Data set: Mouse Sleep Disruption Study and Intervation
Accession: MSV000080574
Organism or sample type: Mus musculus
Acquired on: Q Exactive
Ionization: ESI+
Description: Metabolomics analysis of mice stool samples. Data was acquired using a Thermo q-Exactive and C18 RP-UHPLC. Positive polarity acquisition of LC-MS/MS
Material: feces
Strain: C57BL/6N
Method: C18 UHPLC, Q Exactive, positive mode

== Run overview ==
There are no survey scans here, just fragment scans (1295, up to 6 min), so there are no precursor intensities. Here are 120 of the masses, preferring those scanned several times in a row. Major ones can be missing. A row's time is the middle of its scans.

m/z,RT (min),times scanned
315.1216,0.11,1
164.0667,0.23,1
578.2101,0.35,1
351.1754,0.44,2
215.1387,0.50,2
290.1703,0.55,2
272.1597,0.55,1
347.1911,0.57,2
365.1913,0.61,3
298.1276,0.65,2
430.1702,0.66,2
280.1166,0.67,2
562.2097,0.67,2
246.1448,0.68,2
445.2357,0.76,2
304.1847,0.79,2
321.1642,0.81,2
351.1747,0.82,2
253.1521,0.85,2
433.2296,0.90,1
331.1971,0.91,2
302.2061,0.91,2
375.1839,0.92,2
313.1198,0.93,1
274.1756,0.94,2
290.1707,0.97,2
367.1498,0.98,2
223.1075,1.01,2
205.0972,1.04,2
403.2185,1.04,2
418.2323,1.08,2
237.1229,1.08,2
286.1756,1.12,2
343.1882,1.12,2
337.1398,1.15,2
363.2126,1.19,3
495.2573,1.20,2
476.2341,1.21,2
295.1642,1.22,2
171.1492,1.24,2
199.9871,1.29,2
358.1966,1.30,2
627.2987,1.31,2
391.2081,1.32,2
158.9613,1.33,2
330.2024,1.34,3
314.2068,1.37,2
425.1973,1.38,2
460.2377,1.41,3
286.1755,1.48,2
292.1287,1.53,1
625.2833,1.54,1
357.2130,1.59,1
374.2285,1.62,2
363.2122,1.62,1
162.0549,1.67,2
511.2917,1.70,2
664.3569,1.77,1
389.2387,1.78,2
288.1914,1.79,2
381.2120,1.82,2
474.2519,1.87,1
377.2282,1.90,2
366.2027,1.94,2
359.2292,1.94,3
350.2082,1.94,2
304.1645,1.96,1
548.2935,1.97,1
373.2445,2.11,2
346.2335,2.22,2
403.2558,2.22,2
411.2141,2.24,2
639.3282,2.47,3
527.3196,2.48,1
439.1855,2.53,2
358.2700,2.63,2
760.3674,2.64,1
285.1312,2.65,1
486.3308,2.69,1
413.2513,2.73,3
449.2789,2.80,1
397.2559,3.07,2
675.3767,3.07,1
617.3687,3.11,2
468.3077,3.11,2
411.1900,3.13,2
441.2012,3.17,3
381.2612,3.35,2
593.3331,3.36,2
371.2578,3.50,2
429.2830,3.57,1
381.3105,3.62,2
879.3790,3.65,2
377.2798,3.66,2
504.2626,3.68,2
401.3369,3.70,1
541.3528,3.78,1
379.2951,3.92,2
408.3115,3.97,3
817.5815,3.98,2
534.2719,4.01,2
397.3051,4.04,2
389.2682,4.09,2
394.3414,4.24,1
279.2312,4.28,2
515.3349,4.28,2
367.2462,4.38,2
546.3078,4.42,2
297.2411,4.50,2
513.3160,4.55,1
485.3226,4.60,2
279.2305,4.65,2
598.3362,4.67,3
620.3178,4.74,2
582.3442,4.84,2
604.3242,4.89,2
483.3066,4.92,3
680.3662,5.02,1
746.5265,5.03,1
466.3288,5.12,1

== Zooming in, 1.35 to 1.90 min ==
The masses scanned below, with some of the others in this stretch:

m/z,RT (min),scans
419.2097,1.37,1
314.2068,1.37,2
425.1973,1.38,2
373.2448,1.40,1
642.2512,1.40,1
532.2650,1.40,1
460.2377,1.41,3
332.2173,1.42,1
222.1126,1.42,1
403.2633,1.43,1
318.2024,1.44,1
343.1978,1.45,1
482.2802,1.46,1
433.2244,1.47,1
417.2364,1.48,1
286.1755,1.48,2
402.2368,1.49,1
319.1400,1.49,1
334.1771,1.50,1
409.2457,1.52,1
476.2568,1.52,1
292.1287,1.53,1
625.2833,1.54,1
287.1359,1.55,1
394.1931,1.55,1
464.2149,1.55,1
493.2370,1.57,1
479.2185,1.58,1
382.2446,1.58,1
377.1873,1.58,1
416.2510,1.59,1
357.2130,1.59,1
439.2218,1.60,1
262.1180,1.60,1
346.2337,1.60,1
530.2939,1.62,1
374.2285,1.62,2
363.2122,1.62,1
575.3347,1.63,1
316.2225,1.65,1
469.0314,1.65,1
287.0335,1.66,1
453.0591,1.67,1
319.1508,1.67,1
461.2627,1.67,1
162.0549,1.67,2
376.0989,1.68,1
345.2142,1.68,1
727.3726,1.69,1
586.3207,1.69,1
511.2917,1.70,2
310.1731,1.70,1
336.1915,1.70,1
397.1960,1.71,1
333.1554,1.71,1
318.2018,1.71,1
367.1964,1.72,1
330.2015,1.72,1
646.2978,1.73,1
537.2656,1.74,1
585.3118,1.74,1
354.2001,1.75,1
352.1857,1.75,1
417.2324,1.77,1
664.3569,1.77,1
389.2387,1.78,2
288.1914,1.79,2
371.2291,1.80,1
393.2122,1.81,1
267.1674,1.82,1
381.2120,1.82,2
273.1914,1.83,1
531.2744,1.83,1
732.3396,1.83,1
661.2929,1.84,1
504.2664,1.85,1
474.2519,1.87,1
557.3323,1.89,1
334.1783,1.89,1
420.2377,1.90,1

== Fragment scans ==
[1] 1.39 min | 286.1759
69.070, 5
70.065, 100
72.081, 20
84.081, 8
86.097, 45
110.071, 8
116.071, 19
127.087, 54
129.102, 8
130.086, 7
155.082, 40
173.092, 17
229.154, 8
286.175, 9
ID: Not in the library, but it fragments like diprotin A (CCC(C)C(N)C(=O)N1CCCC1C(=O)NC(C(=O)O)C(C)CC) offset by -56.0626 = -C4H8. Likely C13H23N3O4, observed as [M+H]+. The scaffold is a hypothesis.
Peak formulas, by exact mass:
  m/z 286.175 C13H24N3O4+ (precursor)
  m/z 229.154 C11H21N2O3+ loss of C2H3NO
  m/z 173.092 C7H13N2O3+
  m/z 155.082 C7H11N2O2+
  m/z 129.102 C6H13N2O+
  m/z 127.087 C6H11N2O+
  m/z 116.071 C5H10NO2+
  m/z 86.097 C5H12N+
  m/z 84.081 C5H10N+
  m/z 72.081 C4H10N+
  m/z 70.065 C4H8N+

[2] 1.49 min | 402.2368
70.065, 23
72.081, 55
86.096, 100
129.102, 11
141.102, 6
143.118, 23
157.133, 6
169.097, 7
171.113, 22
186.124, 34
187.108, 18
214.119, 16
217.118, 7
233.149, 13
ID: Ion C17H32N5O6+, likely [M+H]+ of C17H31N5O6; structure open. Estimated probability 0.96. Class: Polypeptides.
Peak formulas, by exact mass:
  m/z 233.149 C10H21N2O4+
  m/z 217.118 C9H17N2O4+
  m/z 214.119 C9H16N3O3+
  m/z 187.108 C8H15N2O3+
  m/z 186.124 C8H16N3O2+
  m/z 171.113 C8H15N2O2+
  m/z 169.097 C8H13N2O2+
  m/z 157.133 C8H17N2O+
  m/z 143.118 C7H15N2O+
  m/z 141.102 C7H13N2O+
  m/z 129.102 C6H13N2O+
  m/z 86.096 C5H12N+
  m/z 72.081 C4H10N+
  m/z 70.065 C4H8N+

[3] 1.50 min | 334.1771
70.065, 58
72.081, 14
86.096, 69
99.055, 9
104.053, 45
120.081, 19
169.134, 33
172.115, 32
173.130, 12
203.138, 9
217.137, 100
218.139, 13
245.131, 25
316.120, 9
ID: Ion formula probably C17H24N3O4+.

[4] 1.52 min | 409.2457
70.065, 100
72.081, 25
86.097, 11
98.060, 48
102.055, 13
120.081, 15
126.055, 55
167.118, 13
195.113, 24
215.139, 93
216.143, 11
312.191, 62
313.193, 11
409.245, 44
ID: Ion C20H33N4O5+, likely [M+H]+ of C20H32N4O5; structure open. Estimated probability 0.98.
Peak formulas, by exact mass:
  m/z 409.245 C20H33N4O5+ (precursor)
  m/z 312.191 C15H26N3O4+ loss of C5H7NO
  m/z 215.139 C10H19N2O3+
  m/z 195.113 C10H15N2O2+
  m/z 167.118 C9H15N2O+
  m/z 126.055 C6H8NO2+
  m/z 102.055 C4H8NO2+
  m/z 98.060 C5H8NO+
  m/z 86.097 C5H12N+
  m/z 72.081 C4H10N+
  m/z 70.065 C4H8N+
Chance of each structure for C20H32N4O5 [M+H]+:
  CC(C)C(NC(=O)C1CCCN1C(=O)C1CCCN1C(=O)C1CCCN1)C(=O)O (in silico): 0.22
  none of these: 0.78

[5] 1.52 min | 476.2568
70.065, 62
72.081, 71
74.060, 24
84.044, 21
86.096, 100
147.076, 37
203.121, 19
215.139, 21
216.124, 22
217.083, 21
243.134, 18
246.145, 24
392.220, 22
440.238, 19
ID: Small ions: 147.076 C5H11N2O3+, 86.096 C5H12N+, 84.044 C4H6NO+, 74.060 C3H8NO+, 72.081 C4H10N+, 70.065 C4H8N+. Ranked ion formulas (unconfirmed): C25H38N3O4S+, score 0.09. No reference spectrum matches.

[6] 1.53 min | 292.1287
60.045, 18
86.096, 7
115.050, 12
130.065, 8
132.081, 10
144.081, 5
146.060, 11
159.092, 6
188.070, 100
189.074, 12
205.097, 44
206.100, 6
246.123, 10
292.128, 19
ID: Likely NC(CO)C(=O)NC(Cc1c[nH]c2ccccc12)C(=O)O or a close isomer (C14H17N3O4, [M+H]+). Estimated probability 0.73.
Peak formulas, by exact mass:
  m/z 292.128 C14H18N3O4+ (precursor)
  m/z 246.123 C13H16N3O2+ loss of CH2O2
  m/z 205.097 C11H13N2O2+ loss of C3H5NO2
  m/z 188.070 C11H10NO2+
  m/z 159.092 C10H11N2+
  m/z 146.060 C9H8NO+
  m/z 144.081 C10H10N+
  m/z 132.081 C9H10N+
  m/z 130.065 C9H8N+
  m/z 115.050 C4H7N2O2+
  m/z 86.096 C5H12N+
  m/z 60.045 C2H6NO+

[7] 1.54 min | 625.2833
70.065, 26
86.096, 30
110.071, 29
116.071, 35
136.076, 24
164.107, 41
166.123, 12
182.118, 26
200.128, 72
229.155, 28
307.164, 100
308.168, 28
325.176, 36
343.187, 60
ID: Small ions: 116.071 C5H10NO2+, 86.096 C5H12N+, 70.065 C4H8N+. No confident formula. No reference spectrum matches.

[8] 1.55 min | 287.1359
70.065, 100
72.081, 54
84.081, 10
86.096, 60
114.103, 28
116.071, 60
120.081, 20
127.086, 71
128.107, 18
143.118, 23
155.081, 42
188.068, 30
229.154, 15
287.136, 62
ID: [M+Na]+ of C14H20N2O3; a weak lead is Valylphenylalanine, CC(C)C(N)C(=O)NC(Cc1ccccc1)C(=O)O or something close to it. This ion alone may not settle the call. Estimated probability 0.55.
Peak formulas, by exact mass:
  m/z 287.136 C14H20N2NaO3+ (precursor)
  m/z 188.068 C9H11NNaO2+ loss of C5H9NO
  m/z 155.081 C7H11N2O2+
  m/z 143.118 C7H15N2O+
  m/z 128.107 C7H14NO+
  m/z 127.086 C6H11N2O+
  m/z 116.071 C5H10NO2+
  m/z 86.096 C5H12N+
  m/z 84.081 C5H10N+
  m/z 72.081 C4H10N+
  m/z 70.065 C4H8N+

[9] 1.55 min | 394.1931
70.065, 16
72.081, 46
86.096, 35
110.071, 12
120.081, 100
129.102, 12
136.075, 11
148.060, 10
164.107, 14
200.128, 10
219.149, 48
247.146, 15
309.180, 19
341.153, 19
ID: Small ions: 86.096 C5H12N+, 72.081 C4H10N+, 70.065 C4H8N+. No confident formula. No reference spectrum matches.

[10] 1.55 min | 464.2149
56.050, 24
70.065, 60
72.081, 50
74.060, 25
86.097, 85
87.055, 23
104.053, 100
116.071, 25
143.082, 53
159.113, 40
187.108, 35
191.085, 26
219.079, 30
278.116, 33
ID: Small ions: 116.071 C5H10NO2+, 87.055 C3H7N2O+, 86.097 C5H12N+, 74.060 C3H8NO+, 72.081 C4H10N+, 70.065 C4H8N+, 56.050 C3H6N+. No confident formula. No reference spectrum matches.

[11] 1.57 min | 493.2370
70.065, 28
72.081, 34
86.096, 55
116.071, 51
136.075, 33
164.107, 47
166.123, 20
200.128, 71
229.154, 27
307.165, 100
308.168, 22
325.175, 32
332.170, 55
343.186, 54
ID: Ion C20H34N6NaO7+, likely [M+Na]+ of C20H34N6O7; structure open. A better scan would help confirm this. Estimated probability 0.79.
Peak formulas, by exact mass:
  m/z 229.154 C11H21N2O3+
  m/z 200.128 C10H18NO3+
  m/z 166.123 C10H16NO+
  m/z 164.107 C10H14NO+
  m/z 136.075 C8H10NO+
  m/z 116.071 C5H10NO2+
  m/z 86.096 C5H12N+
  m/z 72.081 C4H10N+
  m/z 70.065 C4H8N+

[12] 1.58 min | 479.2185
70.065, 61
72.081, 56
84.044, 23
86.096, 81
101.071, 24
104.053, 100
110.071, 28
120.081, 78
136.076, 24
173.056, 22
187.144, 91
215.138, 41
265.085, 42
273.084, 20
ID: Ion C19H35N4O8S+, likely [M+H]+ of C19H34N4O8S; structure open. Estimated probability 0.95.
Peak formulas, by exact mass:
  m/z 265.085 C9H17N2O5S+
  m/z 215.138 C10H19N2O3+
  m/z 187.144 C9H19N2O2+
  m/z 173.056 C6H9N2O4+
  m/z 136.076 C8H10NO+
  m/z 110.071 C5H8N3+
  m/z 104.053 C4H10NS+
  m/z 101.071 C4H9N2O+
  m/z 86.096 C5H12N+
  m/z 84.044 C4H6NO+
  m/z 72.081 C4H10N+
  m/z 70.065 C4H8N+

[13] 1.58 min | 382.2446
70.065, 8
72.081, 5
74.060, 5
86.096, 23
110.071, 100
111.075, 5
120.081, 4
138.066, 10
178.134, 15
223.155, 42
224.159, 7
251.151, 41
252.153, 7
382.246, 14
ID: [M+H]+ of C18H31N5O4; a weak lead is CCC(C)C(NC(=O)C(Cc1cnc[nH]1)NC(=O)C(N)CC(C)C)C(=O)O or something close to it. Estimated probability 0.52.
Peak formulas, by exact mass:
  m/z 382.246 C18H32N5O4+ (precursor)
  m/z 251.151 C12H19N4O2+
  m/z 223.155 C11H19N4O+
  m/z 178.134 C10H16N3+
  m/z 138.066 C6H8N3O+
  m/z 110.071 C5H8N3+
  m/z 86.096 C5H12N+
  m/z 74.060 C3H8NO+
  m/z 72.081 C4H10N+
  m/z 70.065 C4H8N+

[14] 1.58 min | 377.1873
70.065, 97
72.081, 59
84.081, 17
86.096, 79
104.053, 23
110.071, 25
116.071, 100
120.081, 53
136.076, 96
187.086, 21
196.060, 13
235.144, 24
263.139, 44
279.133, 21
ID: Small ions: 116.071 C5H10NO2+, 86.096 C5H12N+, 84.081 C5H10N+, 72.081 C4H10N+, 70.065 C4H8N+. No confident formula. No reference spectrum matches.

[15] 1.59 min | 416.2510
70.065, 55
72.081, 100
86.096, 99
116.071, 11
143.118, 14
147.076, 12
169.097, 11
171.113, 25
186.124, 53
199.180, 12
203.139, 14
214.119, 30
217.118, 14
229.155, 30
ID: Ion C18H34N5O6+, likely [M+H]+ of C18H33N5O6; structure open. Estimated probability 0.99.
Peak formulas, by exact mass:
  m/z 229.155 C11H21N2O3+
  m/z 217.118 C9H17N2O4+
  m/z 214.119 C9H16N3O3+
  m/z 203.139 C9H19N2O3+
  m/z 199.180 C11H23N2O+
  m/z 186.124 C8H16N3O2+
  m/z 171.113 C8H15N2O2+
  m/z 169.097 C8H13N2O2+
  m/z 147.076 C5H11N2O3+
  m/z 143.118 C7H15N2O+
  m/z 116.071 C5H10NO2+
  m/z 86.096 C5H12N+
  m/z 72.081 C4H10N+
  m/z 70.065 C4H8N+
Chance of each structure for C18H33N5O6 [M+H]+:
  CCC(C)C(NC(=O)C(NC(=O)C(N)CC(N)=O)C(C)C)C(=O)NC(C)C(=O)O (in silico): 0.06
  CC(C)CC(NC(=O)C(NC(=O)C(N)CC(N)=O)C(C)C)C(=O)NC(C)C(=O)O (in silico): 0.05
  none of these: 0.89

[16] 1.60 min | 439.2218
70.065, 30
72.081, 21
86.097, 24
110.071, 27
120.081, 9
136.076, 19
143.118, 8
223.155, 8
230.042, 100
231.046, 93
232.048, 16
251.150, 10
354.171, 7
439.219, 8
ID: Small ions: 86.097 C5H12N+, 72.081 C4H10N+, 70.065 C4H8N+. No confident formula. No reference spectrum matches.

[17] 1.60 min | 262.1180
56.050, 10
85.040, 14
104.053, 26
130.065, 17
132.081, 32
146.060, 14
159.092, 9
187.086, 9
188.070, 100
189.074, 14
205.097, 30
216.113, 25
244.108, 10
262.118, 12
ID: Composition C13H16N3O3+; not identified further. Estimated probability 1.00.
Peak formulas, by exact mass:
  m/z 262.118 C13H16N3O3+ (precursor)
  m/z 244.108 C13H14N3O2+ loss of H2O
  m/z 216.113 C12H14N3O+ loss of CH2O2
  m/z 205.097 C11H13N2O2+ loss of C2H3NO
  m/z 188.070 C11H10NO2+ loss of C2H6N2O
  m/z 187.086 C11H11N2O+ loss of C2H5NO2
  m/z 159.092 C10H11N2+
  m/z 146.060 C9H8NO+
  m/z 132.081 C9H10N+
  m/z 130.065 C9H8N+
  m/z 85.040 C3H5N2O+
  m/z 56.050 C3H6N+

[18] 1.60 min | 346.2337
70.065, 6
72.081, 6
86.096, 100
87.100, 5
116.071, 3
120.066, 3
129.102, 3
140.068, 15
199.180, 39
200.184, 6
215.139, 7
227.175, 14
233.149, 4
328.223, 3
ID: [M+H]+ of C16H31N3O5; a weak lead is Leu-Leu-Thr, CC(C)CC(N)C(=O)NC(CC(C)C)C(=O)NC(C(=O)O)C(C)O or something close to it. Estimated probability 0.51.
Peak formulas, by exact mass:
  m/z 233.149 C10H21N2O4+
  m/z 227.175 C12H23N2O2+
  m/z 215.139 C10H19N2O3+
  m/z 199.180 C11H23N2O+
  m/z 86.096 C5H12N+
  m/z 72.081 C4H10N+
  m/z 70.065 C4H8N+

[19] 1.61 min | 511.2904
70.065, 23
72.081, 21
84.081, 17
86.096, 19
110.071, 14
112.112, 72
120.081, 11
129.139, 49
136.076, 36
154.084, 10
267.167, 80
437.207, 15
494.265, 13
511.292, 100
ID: Ion C28H39N4O5+, likely [M+H]+ of C28H38N4O5; structure open. A better scan would help confirm this. Estimated probability 0.86.
Peak formulas, by exact mass:
  m/z 511.292 C28H39N4O5+ (precursor)
  m/z 494.265 C28H36N3O5+ loss of NH3
  m/z 437.207 C25H29N2O5+ loss of C3H10N2
  m/z 267.167 C9H23N4O5+
  m/z 154.084 C6H10N4O+•
  m/z 136.076 C8H10NO+
  m/z 129.139 C7H17N2+
  m/z 112.112 C7H14N+
  m/z 110.071 C5H8N3+
  m/z 86.096 C5H12N+
  m/z 84.081 C5H10N+
  m/z 72.081 C4H10N+
  m/z 70.065 C4H8N+
Chance of each structure for C28H38N4O5 [M+H]+:
  NCCCNCCCCNCCCN(C(=O)C=Cc1ccc(O)cc1)C(=O)C=Cc1ccc(O)c(O)c1: 0.19
  O=C1CC(c2ccc(O)cc2)NCCCNCCCCN(C(=O)C=Cc2ccc(O)c(O)c2)CCCN1 (in silico): 0.05
  none of these: 0.76

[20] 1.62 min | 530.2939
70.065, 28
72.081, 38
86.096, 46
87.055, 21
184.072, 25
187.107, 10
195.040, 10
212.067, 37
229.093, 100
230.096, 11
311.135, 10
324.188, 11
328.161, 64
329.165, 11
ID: Small ions: 87.055 C3H7N2O+, 86.096 C5H12N+, 72.081 C4H10N+, 70.065 C4H8N+. No confident formula. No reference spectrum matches.

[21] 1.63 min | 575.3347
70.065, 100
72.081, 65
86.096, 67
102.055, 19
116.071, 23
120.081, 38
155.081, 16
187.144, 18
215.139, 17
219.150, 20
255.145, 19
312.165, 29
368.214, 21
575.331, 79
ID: Small ions: 116.071 C5H10NO2+, 102.055 C4H8NO2+, 86.096 C5H12N+, 72.081 C4H10N+, 70.065 C4H8N+. No confident formula. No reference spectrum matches.

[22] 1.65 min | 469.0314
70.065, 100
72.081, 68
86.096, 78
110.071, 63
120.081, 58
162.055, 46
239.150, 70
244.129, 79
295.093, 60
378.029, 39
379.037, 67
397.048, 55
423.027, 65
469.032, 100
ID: Mass differences fit CH2O2 to 423.027. Small ions: 86.096 C5H12N+, 72.081 C4H10N+, 70.065 C4H8N+. Ranked ion formulas (unconfirmed): C13H19N4O9P2S+, score 0.14. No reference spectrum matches.

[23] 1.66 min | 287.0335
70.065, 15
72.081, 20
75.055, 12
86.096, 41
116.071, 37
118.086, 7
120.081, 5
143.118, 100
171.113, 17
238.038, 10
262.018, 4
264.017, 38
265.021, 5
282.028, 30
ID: Small ions: 86.096 C5H12N+, 75.055 C2H7N2O+, 72.081 C4H10N+, 70.065 C4H8N+. No confident formula. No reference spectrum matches.

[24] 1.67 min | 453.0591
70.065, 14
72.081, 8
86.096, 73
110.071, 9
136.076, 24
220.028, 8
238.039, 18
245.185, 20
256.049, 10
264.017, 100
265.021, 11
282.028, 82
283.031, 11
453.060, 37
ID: Small ions: 86.096 C5H12N+, 72.081 C4H10N+, 70.065 C4H8N+. Ranked ion formulas (unconfirmed): C18H17N2O10S+, score 0.36. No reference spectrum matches.

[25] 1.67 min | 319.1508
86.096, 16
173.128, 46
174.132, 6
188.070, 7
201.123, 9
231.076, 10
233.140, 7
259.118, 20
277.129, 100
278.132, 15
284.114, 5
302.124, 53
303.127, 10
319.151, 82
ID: Ion formula probably C14H19N6O3+. A better scan would help confirm this. Estimated probability 0.75.
Peak formulas, by exact mass:
  m/z 319.151 C14H19N6O3+ (precursor)
  m/z 302.124 C14H16N5O3+ loss of NH3
  m/z 284.114 C14H14N5O2+ loss of H2O + NH3
  m/z 277.129 C13H17N4O3+ loss of CH2N2
  m/z 259.118 C13H15N4O2+ loss of CH4N2O
  m/z 233.140 C12H17N4O+ loss of C2H2N2O2
  m/z 231.076 C12H11N2O3+ loss of C2H8N4
  m/z 188.070 C11H10NO2+
  m/z 86.096 C5H12N+

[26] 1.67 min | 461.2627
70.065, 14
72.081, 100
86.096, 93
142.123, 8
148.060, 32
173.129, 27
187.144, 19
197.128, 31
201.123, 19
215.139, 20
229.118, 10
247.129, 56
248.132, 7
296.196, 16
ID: Ion C20H37N4O8+, likely [M+H]+ of C20H36N4O8; structure open. A better scan would help confirm this. Estimated probability 0.84.
Peak formulas, by exact mass:
  m/z 296.196 C15H26N3O3+
  m/z 247.129 C10H19N2O5+
  m/z 229.118 C10H17N2O4+
  m/z 215.139 C10H19N2O3+
  m/z 201.123 C9H17N2O3+
  m/z 197.128 C10H17N2O2+
  m/z 187.144 C9H19N2O2+
  m/z 173.129 C8H17N2O2+
  m/z 148.060 C5H10NO4+
  m/z 142.123 C8H16NO+
  m/z 86.096 C5H12N+
  m/z 72.081 C4H10N+
  m/z 70.065 C4H8N+

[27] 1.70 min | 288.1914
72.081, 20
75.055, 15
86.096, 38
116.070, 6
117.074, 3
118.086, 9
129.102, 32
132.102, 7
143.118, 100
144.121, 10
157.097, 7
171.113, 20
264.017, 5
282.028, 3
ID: Ion C13H26N3O4+, likely [M+H]+ of C13H25N3O4; structure open. Estimated probability 0.99.
Peak formulas, by exact mass:
  m/z 171.113 C8H15N2O2+
  m/z 157.097 C7H13N2O2+
  m/z 143.118 C7H15N2O+
  m/z 132.102 C6H14NO2+
  m/z 129.102 C6H13N2O+
  m/z 118.086 C5H12NO2+
  m/z 116.070 C5H10NO2+
  m/z 86.096 C5H12N+
  m/z 75.055 C2H7N2O+
  m/z 72.081 C4H10N+
Chance of each structure for C13H25N3O4 [M+H]+:
  Gly-Ile-Val, CCC(C)C(NC(=O)CN)C(=O)NC(C(=O)O)C(C)C: 0.23
  Gly-Leu-Val, CC(C)CC(NC(=O)CN)C(=O)NC(C(=O)O)C(C)C: 0.07
  none of these: 0.70

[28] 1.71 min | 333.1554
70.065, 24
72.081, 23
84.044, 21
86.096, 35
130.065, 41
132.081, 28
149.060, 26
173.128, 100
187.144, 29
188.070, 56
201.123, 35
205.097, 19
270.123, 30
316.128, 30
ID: Ion C16H21N4O4+, likely [M+H]+ of C16H20N4O4; structure open. Estimated probability 0.99.
Peak formulas, by exact mass:
  m/z 316.128 C16H18N3O4+ loss of NH3
  m/z 270.123 C15H16N3O2+ loss of CH5NO2
  m/z 205.097 C11H13N2O2+
  m/z 201.123 C9H17N2O3+
  m/z 188.070 C11H10NO2+
  m/z 173.128 C8H17N2O2+
  m/z 149.060 C9H9O2+
  m/z 132.081 C9H10N+
  m/z 130.065 C9H8N+
  m/z 86.096 C5H12N+
  m/z 84.044 C4H6NO+
  m/z 72.081 C4H10N+
  m/z 70.065 C4H8N+
Chance of each structure for C16H20N4O4 [M+H]+:
  Glutaminyl-tryptophan, NC(=O)CCC(N)C(=O)NC(Cc1c[nH]c2ccccc12)C(=O)O: 0.17
  CC(NC(=O)CN)C(=O)NC(Cc1c[nH]c2ccccc12)C(=O)O: 0.13
  CC(N)C(=O)NCC(=O)NC(Cc1c[nH]c2ccccc12)C(=O)O: 0.05
  none of these: 0.65

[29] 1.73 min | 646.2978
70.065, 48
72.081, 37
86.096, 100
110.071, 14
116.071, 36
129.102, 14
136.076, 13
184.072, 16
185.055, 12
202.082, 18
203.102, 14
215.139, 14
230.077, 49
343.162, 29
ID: Ion C26H44N7O12+, likely [M+H]+ of C26H43N7O12; structure open. Estimated probability 0.93. Class: Carboxylic acids and derivatives.
Peak formulas, by exact mass:
  m/z 215.139 C10H19N2O3+
  m/z 203.102 C8H15N2O4+
  m/z 202.082 C7H12N3O4+
  m/z 185.055 C7H9N2O4+
  m/z 184.072 C7H10N3O3+
  m/z 136.076 C8H10NO+
  m/z 129.102 C6H13N2O+
  m/z 116.071 C5H10NO2+
  m/z 110.071 C5H8N3+
  m/z 86.096 C5H12N+
  m/z 72.081 C4H10N+
  m/z 70.065 C4H8N+

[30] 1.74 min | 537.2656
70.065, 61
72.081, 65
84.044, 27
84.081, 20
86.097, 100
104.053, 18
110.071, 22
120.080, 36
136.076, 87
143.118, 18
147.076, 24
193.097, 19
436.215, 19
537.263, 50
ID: Small ions: 147.076 C5H11N2O3+, 86.097 C5H12N+, 84.081 C5H10N+, 84.044 C4H6NO+, 72.081 C4H10N+, 70.065 C4H8N+. Ranked ion formulas (unconfirmed): C24H37N6O8+, score 0.09. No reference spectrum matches.

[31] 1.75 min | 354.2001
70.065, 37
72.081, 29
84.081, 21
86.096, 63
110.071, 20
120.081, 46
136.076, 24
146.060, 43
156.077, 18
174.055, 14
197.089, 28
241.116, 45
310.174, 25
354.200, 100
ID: Ion C15H29N3NaO5+, likely [M+Na]+ of C15H29N3O5; structure open. Estimated probability 0.96.
Peak formulas, by exact mass:
  m/z 354.200 C15H29N3NaO5+ (precursor)
  m/z 310.174 C13H25N3NaO4+ loss of C2H4O
  m/z 241.116 C9H18N2NaO4+
  m/z 197.089 C7H14N2NaO3+
  m/z 174.055 C10H8NO2+
  m/z 146.060 C9H8NO+
  m/z 136.076 C8H10NO+
  m/z 110.071 C5H8N3+
  m/z 86.096 C5H12N+
  m/z 84.081 C5H10N+
  m/z 72.081 C4H10N+
  m/z 70.065 C4H8N+

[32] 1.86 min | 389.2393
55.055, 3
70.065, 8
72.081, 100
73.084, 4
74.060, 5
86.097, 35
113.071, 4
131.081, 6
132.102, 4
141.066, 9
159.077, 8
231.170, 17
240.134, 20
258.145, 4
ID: Ion C17H33N4O6+, likely [M+H]+ of C17H32N4O6; structure open. Estimated probability 0.97.
Peak formulas, by exact mass:
  m/z 240.134 C11H18N3O3+
  m/z 231.170 C11H23N2O3+
  m/z 159.077 C6H11N2O3+
  m/z 141.066 C6H9N2O2+
  m/z 132.102 C6H14NO2+
  m/z 131.081 C5H11N2O2+
  m/z 86.097 C5H12N+
  m/z 74.060 C3H8NO+
  m/z 72.081 C4H10N+
  m/z 70.065 C4H8N+

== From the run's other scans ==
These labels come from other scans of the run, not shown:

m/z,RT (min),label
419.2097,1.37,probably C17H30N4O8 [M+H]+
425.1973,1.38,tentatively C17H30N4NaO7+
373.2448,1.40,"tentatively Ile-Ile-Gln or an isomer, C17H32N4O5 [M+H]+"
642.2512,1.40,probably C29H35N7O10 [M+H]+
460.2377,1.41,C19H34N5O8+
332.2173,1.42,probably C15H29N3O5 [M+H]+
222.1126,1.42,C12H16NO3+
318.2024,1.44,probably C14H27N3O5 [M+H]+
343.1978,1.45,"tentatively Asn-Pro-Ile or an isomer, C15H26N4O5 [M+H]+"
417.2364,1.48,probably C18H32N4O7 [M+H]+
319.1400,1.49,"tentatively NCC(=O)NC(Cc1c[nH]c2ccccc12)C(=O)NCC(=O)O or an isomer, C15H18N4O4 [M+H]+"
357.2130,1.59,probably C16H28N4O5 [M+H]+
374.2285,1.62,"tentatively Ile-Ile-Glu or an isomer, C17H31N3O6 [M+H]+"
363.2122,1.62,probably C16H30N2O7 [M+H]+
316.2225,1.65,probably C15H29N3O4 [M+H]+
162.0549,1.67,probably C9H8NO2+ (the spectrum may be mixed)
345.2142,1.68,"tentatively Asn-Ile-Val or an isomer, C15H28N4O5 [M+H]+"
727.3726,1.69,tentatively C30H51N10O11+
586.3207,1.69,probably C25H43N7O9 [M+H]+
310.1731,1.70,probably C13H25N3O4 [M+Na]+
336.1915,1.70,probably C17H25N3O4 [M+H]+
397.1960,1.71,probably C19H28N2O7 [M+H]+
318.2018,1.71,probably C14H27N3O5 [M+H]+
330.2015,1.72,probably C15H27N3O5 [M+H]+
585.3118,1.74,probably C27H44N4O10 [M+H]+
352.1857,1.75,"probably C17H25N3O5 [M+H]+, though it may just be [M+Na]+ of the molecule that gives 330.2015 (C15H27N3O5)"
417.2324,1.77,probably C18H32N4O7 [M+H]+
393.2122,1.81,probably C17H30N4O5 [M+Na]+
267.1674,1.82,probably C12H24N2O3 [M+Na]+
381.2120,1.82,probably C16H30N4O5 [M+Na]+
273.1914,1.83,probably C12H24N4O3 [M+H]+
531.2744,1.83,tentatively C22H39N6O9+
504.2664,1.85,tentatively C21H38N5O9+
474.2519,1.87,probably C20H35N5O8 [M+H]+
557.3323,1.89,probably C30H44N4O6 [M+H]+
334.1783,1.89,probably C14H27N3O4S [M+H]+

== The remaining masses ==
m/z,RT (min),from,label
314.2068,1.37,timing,probably [M+H-H2O]+ of the molecule that gives 332.2173 (C15H29N3O5)
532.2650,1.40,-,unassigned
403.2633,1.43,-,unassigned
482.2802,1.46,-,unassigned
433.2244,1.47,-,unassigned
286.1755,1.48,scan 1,probably C13H23N3O4 [M+H]+
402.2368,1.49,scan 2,probably C17H31N5O6 [M+H]+
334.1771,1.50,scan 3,tentatively C17H24N3O4+
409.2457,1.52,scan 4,probably C20H32N4O5 [M+H]+
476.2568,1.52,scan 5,unassigned
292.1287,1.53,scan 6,"likely NC(CO)C(=O)NC(Cc1c[nH]c2ccccc12)C(=O)O or an isomer, C14H17N3O4 [M+H]+"
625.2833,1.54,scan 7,unassigned
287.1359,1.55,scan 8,"tentatively Valylphenylalanine or an isomer, C14H20N2O3 [M+Na]+"
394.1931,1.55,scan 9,unassigned
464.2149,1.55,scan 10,unassigned
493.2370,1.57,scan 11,probably C20H34N6O7 [M+Na]+
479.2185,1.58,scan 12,probably C19H34N4O8S [M+H]+
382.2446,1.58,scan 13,"tentatively CCC(C)C(NC(=O)C(Cc1cnc[nH]1)NC(=O)C(N)CC(C)C)C(=O)O or an isomer, C18H31N5O4 [M+H]+"
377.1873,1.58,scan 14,unassigned
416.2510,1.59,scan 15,probably C18H33N5O6 [M+H]+
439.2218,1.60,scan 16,unassigned
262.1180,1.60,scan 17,C13H16N3O3+
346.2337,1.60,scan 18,"tentatively Leu-Leu-Thr or an isomer, C16H31N3O5 [M+H]+"
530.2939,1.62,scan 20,unassigned
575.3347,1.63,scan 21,unassigned
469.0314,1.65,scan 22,unassigned
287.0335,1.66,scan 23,unassigned
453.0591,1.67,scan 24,unassigned
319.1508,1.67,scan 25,tentatively C14H19N6O3+
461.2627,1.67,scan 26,probably C20H36N4O8 [M+H]+
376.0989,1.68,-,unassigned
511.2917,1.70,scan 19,probably C28H38N4O5 [M+H]+
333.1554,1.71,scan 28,probably C16H20N4O4 [M+H]+
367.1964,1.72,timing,probably [M+Na]+ of the molecule that gives 345.2142 (tentatively Asn-Ile-Val or an isomer)
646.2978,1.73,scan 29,probably C26H43N7O12 [M+H]+
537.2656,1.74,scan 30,unassigned
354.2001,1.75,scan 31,probably C15H29N3O5 [M+Na]+
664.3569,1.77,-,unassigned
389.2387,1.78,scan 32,probably C17H32N4O6 [M+H]+
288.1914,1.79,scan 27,probably C13H25N3O4 [M+H]+
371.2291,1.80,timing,probably [M+H]+ of the molecule that gives 393.2122 (C17H30N4O5)
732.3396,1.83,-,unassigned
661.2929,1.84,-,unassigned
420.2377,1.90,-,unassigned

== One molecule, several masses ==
- At 1.42 min, 2 masses probably come from one molecule, C15H29N3O5: 332.2173 [M+H]+ and 314.2068 [M+H-H2O]+.
- At 1.68 min, 2 masses probably come from one molecule, tentatively Asn-Ile-Val or an isomer (C15H28N4O5): 345.2142 [M+H]+ and 367.1964 [M+Na]+.
- At 1.81 min, 2 masses probably come from one molecule, C17H30N4O5: 393.2122 [M+Na]+ and 371.2291 [M+H]+.